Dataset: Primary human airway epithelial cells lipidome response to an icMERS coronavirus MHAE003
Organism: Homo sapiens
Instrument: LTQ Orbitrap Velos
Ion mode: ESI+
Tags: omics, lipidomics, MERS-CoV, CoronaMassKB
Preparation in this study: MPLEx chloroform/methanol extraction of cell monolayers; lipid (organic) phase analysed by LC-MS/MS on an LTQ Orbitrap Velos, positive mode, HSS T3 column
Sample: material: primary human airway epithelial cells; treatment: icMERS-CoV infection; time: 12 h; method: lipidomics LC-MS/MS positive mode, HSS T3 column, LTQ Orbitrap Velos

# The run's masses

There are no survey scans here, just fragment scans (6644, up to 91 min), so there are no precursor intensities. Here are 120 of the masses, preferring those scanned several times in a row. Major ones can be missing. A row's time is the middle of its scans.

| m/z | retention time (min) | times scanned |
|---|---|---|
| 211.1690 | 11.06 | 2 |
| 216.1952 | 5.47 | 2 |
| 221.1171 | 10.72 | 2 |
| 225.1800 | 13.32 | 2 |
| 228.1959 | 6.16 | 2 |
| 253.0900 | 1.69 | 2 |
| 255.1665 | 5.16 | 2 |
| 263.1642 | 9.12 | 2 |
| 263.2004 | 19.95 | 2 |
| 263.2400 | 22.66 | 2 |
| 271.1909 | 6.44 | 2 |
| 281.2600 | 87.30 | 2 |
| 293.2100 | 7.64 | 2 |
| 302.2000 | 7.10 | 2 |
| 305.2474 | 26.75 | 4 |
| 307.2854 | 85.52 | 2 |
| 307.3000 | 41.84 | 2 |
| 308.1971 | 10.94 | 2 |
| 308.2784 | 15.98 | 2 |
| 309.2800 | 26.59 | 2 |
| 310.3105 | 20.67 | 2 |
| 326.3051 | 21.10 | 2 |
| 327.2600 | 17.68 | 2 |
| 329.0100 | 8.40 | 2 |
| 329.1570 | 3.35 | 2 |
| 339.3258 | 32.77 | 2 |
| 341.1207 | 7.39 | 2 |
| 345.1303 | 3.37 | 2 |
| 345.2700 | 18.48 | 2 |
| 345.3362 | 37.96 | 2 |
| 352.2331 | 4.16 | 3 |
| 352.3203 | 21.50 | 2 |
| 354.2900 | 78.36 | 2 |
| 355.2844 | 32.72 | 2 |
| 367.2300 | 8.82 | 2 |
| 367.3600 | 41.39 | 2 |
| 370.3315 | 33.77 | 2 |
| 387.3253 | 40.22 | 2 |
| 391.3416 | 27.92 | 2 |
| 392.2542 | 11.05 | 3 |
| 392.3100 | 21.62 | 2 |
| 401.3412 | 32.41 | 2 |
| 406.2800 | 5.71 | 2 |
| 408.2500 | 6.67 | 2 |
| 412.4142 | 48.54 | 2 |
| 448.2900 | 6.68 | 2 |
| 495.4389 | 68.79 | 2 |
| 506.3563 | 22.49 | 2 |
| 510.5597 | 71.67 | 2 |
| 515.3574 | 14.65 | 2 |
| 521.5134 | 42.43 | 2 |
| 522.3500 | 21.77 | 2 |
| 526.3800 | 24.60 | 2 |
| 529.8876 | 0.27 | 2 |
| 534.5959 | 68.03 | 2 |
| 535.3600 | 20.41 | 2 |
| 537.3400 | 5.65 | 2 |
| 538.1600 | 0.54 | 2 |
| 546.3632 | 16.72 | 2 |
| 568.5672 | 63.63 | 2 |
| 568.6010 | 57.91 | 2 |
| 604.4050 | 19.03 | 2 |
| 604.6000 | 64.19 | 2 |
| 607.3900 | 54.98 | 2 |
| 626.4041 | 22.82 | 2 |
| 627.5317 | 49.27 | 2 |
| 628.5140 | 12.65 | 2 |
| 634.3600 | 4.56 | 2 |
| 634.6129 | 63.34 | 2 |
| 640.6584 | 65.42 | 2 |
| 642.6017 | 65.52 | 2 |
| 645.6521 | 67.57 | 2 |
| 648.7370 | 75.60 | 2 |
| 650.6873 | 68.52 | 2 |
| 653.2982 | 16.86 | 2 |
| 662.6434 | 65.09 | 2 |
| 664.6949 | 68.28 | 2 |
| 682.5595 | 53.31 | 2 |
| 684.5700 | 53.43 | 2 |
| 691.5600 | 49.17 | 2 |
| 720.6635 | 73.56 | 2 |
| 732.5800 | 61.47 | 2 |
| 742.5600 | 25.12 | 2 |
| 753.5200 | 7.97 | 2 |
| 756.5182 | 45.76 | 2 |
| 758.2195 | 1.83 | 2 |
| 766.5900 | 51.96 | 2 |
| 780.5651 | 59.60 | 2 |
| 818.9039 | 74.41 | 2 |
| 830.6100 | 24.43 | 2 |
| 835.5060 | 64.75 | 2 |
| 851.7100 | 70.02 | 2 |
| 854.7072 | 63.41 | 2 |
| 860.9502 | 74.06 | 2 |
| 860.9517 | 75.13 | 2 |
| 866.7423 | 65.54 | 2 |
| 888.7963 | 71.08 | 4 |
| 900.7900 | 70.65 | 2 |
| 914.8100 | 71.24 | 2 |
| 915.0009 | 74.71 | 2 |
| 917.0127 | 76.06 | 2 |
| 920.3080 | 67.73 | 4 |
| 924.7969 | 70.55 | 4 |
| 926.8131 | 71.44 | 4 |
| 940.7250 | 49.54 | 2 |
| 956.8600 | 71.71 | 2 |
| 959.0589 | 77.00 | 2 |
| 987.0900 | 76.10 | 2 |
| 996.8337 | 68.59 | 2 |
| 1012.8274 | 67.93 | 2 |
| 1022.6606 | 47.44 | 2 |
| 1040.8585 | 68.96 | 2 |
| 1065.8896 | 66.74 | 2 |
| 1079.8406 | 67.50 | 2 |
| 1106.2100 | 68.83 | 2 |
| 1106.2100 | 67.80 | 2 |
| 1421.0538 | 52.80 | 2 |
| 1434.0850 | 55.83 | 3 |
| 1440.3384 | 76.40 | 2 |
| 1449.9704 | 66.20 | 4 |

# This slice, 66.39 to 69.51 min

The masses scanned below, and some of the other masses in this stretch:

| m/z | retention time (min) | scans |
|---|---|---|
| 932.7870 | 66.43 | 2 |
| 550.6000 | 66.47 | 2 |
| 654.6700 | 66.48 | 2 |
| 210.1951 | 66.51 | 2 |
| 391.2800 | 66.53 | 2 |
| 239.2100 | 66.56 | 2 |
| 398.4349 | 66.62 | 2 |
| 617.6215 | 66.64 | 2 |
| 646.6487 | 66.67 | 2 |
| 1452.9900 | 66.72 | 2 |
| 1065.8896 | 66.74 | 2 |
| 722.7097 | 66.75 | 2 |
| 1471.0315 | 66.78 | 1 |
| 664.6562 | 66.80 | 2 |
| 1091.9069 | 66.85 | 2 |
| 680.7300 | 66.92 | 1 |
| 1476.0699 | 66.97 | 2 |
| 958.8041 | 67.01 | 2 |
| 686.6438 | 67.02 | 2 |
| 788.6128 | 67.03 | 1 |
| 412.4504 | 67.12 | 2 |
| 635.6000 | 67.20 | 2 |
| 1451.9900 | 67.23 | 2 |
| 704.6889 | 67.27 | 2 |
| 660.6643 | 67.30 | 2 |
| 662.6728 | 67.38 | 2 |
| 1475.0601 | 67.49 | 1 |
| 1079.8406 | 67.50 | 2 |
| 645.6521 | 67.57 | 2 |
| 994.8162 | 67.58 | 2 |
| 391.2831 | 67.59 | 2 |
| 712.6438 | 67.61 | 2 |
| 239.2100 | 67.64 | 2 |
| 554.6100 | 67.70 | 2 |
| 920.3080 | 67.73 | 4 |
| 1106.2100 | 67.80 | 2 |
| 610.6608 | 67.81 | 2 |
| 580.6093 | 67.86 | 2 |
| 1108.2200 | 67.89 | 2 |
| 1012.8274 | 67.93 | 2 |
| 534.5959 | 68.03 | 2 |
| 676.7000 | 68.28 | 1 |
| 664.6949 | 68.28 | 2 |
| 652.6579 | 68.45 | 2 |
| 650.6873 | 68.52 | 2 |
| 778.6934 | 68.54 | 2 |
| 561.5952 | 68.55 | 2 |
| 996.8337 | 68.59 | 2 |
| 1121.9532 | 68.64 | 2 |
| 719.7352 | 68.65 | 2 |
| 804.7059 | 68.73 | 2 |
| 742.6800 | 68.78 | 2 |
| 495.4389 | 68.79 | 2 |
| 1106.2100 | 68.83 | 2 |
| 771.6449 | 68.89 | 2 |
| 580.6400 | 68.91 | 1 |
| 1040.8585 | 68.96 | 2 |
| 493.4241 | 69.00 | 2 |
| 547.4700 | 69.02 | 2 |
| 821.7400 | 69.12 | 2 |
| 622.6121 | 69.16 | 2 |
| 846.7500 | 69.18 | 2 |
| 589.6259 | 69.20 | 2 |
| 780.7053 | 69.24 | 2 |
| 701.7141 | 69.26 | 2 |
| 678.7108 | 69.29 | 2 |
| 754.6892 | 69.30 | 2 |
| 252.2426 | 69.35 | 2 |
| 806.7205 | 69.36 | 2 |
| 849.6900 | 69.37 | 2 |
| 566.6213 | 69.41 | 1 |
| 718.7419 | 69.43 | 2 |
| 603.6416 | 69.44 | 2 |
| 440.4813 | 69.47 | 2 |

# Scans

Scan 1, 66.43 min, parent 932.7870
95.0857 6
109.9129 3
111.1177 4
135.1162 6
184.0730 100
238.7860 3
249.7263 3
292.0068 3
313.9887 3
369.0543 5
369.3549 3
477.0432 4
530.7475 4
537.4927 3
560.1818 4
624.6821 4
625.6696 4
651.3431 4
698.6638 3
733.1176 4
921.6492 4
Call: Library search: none. No confident formula. Small ions: 135.1162 C10H15+, 95.0857 C7H11+.

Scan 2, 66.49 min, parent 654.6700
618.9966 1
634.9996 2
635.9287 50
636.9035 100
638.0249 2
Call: Likely inorganic or metal-containing ion. (p = 0.80)

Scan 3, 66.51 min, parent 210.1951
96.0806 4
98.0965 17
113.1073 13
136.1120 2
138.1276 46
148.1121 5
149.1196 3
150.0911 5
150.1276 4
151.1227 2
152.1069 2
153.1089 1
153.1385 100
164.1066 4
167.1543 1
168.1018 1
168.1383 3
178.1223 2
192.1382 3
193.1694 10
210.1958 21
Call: C12H24N3+; most likely C12H23N3 as [M+H]+. No structure assigned. (p = 0.85).
Peak formulas, by exact mass: 96.0806: C6H10N+ | 98.0965: C6H12N+ | 113.1073: C6H13N2+ (C6H11N lost) | 138.1276: C9H16N+ (C3H8N2 lost) | 150.1276: C10H16N+ (C2H8N2 lost) | 153.1385: C9H17N2+ (C3H7N lost) | 193.1694: C12H21N2+ (NH3 lost) | 210.1958: C12H24N3+ precursor

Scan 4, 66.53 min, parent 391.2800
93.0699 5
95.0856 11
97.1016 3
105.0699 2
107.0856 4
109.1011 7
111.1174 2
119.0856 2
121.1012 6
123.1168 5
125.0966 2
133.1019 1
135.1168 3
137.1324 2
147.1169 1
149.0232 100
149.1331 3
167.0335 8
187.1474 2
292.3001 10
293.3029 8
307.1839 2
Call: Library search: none. No confident formula. Small ions: 121.1012 C9H13+, 109.1011 C8H13+, 95.0856 C7H11+.

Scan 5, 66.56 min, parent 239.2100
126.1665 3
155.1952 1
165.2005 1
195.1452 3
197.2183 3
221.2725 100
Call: Composition C14H27N2O+; not identified further. A better scan would help confirm this. Some main peaks are unassigned, so the spectrum may be mixed.

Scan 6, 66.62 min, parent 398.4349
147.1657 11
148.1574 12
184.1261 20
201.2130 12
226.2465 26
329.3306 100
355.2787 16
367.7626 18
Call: Composition C26H56NO+; not identified further. A better scan would help confirm this. Some main peaks are unassigned, so the spectrum may be mixed.

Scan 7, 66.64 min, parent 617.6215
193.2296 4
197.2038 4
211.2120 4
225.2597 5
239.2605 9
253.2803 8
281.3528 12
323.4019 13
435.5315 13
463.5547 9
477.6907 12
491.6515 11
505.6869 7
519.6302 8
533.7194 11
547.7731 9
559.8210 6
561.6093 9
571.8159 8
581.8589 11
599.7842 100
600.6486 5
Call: Likely inorganic or metal-containing ion. (p = 0.65)

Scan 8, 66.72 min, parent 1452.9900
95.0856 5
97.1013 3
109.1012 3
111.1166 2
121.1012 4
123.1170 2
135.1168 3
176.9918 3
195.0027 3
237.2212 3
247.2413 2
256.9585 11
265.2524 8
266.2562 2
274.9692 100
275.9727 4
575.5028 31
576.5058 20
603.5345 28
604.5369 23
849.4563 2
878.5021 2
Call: A weak lead: CL 70:4, C79H146O17P2, [M+Na]+. The selected precursor is its M+1 isotope peak. (p = 0.54)

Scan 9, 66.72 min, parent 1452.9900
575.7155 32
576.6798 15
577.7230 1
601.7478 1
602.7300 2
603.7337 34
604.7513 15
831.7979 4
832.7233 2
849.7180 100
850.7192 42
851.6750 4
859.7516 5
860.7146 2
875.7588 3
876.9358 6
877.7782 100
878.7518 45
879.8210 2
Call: Tentative composition C79H146NaO17P2+. The selected precursor is its M+1 isotope peak.

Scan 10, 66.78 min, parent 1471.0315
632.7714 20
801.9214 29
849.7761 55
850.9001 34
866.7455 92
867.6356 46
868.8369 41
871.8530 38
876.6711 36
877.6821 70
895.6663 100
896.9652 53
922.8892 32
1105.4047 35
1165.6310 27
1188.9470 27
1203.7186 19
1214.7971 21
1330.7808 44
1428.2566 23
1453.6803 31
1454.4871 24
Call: Tentative composition C81H150NO17P2+. Some main peaks are unassigned, so the spectrum may be mixed.

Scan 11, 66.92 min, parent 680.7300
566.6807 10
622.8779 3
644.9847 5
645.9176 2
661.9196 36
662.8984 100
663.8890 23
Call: Likely inorganic or metal-containing ion. (p = 0.65)

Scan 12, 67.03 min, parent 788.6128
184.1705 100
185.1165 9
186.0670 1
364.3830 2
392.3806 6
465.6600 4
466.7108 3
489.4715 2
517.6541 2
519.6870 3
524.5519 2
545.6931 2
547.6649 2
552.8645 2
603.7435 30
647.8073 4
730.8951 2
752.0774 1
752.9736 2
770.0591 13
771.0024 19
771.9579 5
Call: A weak lead: PC 36:1, C44H86NO8P, [M+H]+. (p = 0.58).
Peak formulas, by exact mass: 184.1705: C11H22NO+ | 185.1165: C10H17O3+

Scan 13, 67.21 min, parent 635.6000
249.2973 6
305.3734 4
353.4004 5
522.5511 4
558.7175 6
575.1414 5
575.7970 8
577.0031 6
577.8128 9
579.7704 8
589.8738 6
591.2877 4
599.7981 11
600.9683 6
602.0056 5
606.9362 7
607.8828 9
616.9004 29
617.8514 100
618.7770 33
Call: Likely inorganic or metal-containing ion. (p = 0.65)

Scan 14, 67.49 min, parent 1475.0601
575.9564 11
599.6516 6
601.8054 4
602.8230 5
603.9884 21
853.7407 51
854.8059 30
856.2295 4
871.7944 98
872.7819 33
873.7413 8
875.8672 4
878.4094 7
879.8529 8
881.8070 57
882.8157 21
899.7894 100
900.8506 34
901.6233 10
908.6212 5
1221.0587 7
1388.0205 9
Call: Tentative composition C81H154NO17P2+. Another ion of the same compound would help confirm this. Some main peaks are unassigned, so the spectrum may be mixed.

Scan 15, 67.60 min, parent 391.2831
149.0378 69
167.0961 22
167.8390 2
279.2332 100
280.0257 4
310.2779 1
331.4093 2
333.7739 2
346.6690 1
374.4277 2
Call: Tentative composition C24H39O4+. (p = 0.66).
Peak formulas, by exact mass: 279.2332: C18H31O2+

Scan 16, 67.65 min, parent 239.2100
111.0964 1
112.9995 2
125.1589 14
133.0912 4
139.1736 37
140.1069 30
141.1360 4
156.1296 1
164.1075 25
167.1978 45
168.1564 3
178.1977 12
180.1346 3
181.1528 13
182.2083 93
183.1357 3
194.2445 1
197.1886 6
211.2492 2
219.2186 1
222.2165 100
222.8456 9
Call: Composition C14H27N2O+; not identified further. A better scan would help confirm this. Some main peaks are unassigned, so the spectrum may be mixed.

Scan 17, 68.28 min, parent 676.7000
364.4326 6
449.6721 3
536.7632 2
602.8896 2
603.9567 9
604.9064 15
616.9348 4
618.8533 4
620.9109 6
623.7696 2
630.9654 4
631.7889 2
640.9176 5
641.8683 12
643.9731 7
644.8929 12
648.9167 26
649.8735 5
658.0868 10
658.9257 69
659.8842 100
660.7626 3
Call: Likely inorganic or metal-containing ion. (p = 0.65)

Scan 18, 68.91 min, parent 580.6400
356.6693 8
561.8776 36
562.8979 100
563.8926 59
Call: Likely inorganic or metal-containing ion. (p = 0.65)

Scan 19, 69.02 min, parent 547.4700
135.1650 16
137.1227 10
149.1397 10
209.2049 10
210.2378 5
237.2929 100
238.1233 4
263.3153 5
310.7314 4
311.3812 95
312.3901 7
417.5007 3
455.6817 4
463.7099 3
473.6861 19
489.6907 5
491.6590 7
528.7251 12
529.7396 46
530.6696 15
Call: Composition C35H63O4+; not identified further. A better scan would help confirm this.

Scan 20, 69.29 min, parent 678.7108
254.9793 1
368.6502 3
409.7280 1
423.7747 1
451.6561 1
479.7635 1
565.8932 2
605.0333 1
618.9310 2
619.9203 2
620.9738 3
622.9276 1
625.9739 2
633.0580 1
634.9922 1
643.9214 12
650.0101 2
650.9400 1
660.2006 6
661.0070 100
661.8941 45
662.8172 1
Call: Likely inorganic or metal-containing ion. (p = 0.65)

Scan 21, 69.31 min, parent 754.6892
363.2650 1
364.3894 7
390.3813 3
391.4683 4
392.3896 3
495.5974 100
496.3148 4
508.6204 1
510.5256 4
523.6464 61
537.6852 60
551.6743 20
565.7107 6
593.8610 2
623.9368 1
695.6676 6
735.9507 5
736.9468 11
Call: Tentative composition C46H92NO6+.

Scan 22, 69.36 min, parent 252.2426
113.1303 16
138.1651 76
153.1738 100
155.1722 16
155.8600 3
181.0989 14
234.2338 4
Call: Composition C15H30N3+; not identified further. A better scan would help confirm this. Some main peaks are unassigned, so the spectrum may be mixed.

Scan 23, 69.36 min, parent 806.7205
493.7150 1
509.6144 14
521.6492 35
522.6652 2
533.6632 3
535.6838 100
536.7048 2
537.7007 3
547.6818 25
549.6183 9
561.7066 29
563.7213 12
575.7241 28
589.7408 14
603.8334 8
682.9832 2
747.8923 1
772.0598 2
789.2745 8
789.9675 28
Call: Composition C50H96NO6+; not identified further. A better scan would help confirm this.

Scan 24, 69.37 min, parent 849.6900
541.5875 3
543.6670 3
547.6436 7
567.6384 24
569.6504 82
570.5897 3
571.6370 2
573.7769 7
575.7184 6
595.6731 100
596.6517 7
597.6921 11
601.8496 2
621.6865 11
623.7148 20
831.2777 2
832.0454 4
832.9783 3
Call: Tentative composition C53H94NaO6+. A better scan would help confirm this.

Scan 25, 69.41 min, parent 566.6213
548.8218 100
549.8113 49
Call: Likely inorganic or metal-containing ion. A better scan would help confirm this. (p = 0.70)

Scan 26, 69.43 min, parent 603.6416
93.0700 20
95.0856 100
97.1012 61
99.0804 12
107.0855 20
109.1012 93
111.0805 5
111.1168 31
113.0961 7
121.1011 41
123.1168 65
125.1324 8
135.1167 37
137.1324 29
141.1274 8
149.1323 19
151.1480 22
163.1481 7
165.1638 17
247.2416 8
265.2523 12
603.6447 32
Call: Tentative composition C42H83O+. A better scan would help confirm this. (p = 0.70).
Peak formulas, by exact mass: 93.0700: C7H9+ | 95.0856: C7H11+ | 97.1012: C7H13+ | 99.0804: C6H11O+ | 107.0855: C8H11+ | 109.1012: C8H13+ | 111.0805: C7H11O+ | 111.1168: C8H15+ | 113.0961: C7H13O+ | 121.1011: C9H13+ | 123.1168: C9H15+ | 125.1324: C9H17+ | 135.1167: C10H15+ | 137.1324: C10H17+ | 141.1274: C9H17O+ | 149.1323: C11H17+ | 151.1480: C11H19+ | 163.1481: C12H19+ | 165.1638: C12H21+ | 247.2416: C18H31+ | 265.2523: C18H33O+ | 603.6447: C42H83O+ precursor

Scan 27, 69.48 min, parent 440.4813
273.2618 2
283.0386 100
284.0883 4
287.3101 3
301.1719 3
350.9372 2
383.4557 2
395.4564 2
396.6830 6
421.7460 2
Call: Composition C29H62NO+; not identified further. A better scan would help confirm this.

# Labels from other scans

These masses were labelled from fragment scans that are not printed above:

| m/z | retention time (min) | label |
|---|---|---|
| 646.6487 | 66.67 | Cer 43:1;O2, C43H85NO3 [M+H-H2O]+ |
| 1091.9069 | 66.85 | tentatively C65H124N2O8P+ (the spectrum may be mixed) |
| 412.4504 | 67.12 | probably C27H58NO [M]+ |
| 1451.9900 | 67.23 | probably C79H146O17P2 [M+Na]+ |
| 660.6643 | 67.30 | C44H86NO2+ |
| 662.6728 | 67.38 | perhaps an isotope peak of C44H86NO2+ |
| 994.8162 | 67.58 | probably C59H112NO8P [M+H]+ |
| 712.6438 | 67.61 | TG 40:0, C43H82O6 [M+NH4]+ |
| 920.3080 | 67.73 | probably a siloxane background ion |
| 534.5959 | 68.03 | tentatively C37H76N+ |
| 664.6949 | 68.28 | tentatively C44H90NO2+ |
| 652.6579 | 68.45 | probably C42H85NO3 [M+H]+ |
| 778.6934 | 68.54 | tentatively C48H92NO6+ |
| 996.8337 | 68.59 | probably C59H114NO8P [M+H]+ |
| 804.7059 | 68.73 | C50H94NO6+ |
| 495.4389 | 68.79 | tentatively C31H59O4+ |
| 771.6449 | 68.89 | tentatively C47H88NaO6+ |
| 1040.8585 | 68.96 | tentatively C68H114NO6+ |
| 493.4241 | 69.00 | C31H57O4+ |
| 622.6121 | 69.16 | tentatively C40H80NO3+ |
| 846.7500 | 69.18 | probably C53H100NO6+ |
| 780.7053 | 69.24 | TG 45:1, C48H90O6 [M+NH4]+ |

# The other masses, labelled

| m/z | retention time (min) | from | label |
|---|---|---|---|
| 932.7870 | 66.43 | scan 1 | unknown |
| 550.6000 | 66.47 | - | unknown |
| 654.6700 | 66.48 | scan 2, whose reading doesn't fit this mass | unknown |
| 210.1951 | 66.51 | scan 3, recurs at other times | probably C12H23N3 [M+H]+ (perhaps background, or a peak's tail) |
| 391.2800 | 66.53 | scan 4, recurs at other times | unknown (perhaps background, or a peak's tail) |
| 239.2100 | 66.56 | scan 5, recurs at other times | probably C14H27N2O+ (the spectrum may be mixed) (perhaps background, or a peak's tail) |
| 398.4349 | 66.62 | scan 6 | probably C26H56NO+ (the spectrum may be mixed) |
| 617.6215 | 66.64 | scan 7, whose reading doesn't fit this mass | unknown |
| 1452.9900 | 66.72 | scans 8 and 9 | perhaps an isotope peak of C79H146NaO17P2+ |
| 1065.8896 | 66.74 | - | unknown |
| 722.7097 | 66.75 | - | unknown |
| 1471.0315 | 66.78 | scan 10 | tentatively C81H150NO17P2+ (the spectrum may be mixed) |
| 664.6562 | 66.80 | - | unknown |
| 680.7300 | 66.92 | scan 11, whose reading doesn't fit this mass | unknown |
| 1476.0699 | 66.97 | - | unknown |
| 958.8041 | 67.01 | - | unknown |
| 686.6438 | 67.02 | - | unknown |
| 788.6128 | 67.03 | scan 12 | tentatively PC 36:1, C44H86NO8P [M+H]+ |
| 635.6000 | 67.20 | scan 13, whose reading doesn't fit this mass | unknown |
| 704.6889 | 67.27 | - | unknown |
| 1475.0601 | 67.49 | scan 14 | tentatively C81H154NO17P2+ (the spectrum may be mixed) |
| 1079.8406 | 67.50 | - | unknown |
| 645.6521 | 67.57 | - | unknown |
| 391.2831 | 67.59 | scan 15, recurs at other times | tentatively C24H39O4+ (perhaps background, or a peak's tail) |
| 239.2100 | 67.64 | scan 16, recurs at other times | probably C14H27N2O+ (the spectrum may be mixed) (perhaps background, or a peak's tail) |
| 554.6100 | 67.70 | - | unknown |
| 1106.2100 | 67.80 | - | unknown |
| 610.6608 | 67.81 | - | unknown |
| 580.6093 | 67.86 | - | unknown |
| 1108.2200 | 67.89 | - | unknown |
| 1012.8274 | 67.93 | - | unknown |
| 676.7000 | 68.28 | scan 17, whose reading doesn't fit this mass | unknown |
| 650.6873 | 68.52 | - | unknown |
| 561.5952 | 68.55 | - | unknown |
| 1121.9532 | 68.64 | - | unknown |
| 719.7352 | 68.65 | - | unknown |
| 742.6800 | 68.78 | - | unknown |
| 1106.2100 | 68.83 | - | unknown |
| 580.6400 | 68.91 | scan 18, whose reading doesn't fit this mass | unknown |
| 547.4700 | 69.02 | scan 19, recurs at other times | probably C35H63O4+ (perhaps background, or a peak's tail) |
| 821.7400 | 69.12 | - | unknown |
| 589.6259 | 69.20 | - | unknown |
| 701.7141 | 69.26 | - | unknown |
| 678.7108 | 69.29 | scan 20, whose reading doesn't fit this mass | unknown |
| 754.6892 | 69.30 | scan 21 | tentatively C46H92NO6+ |
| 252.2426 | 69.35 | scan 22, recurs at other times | probably C15H30N3+ (the spectrum may be mixed) (perhaps background, or a peak's tail) |
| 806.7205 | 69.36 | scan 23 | probably C50H96NO6+ |
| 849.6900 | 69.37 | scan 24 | tentatively C53H94NaO6+ |
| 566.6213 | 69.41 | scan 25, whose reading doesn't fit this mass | unknown |
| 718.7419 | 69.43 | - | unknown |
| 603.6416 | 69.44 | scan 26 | tentatively C42H83O+ |
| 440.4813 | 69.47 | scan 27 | probably C29H62NO+ |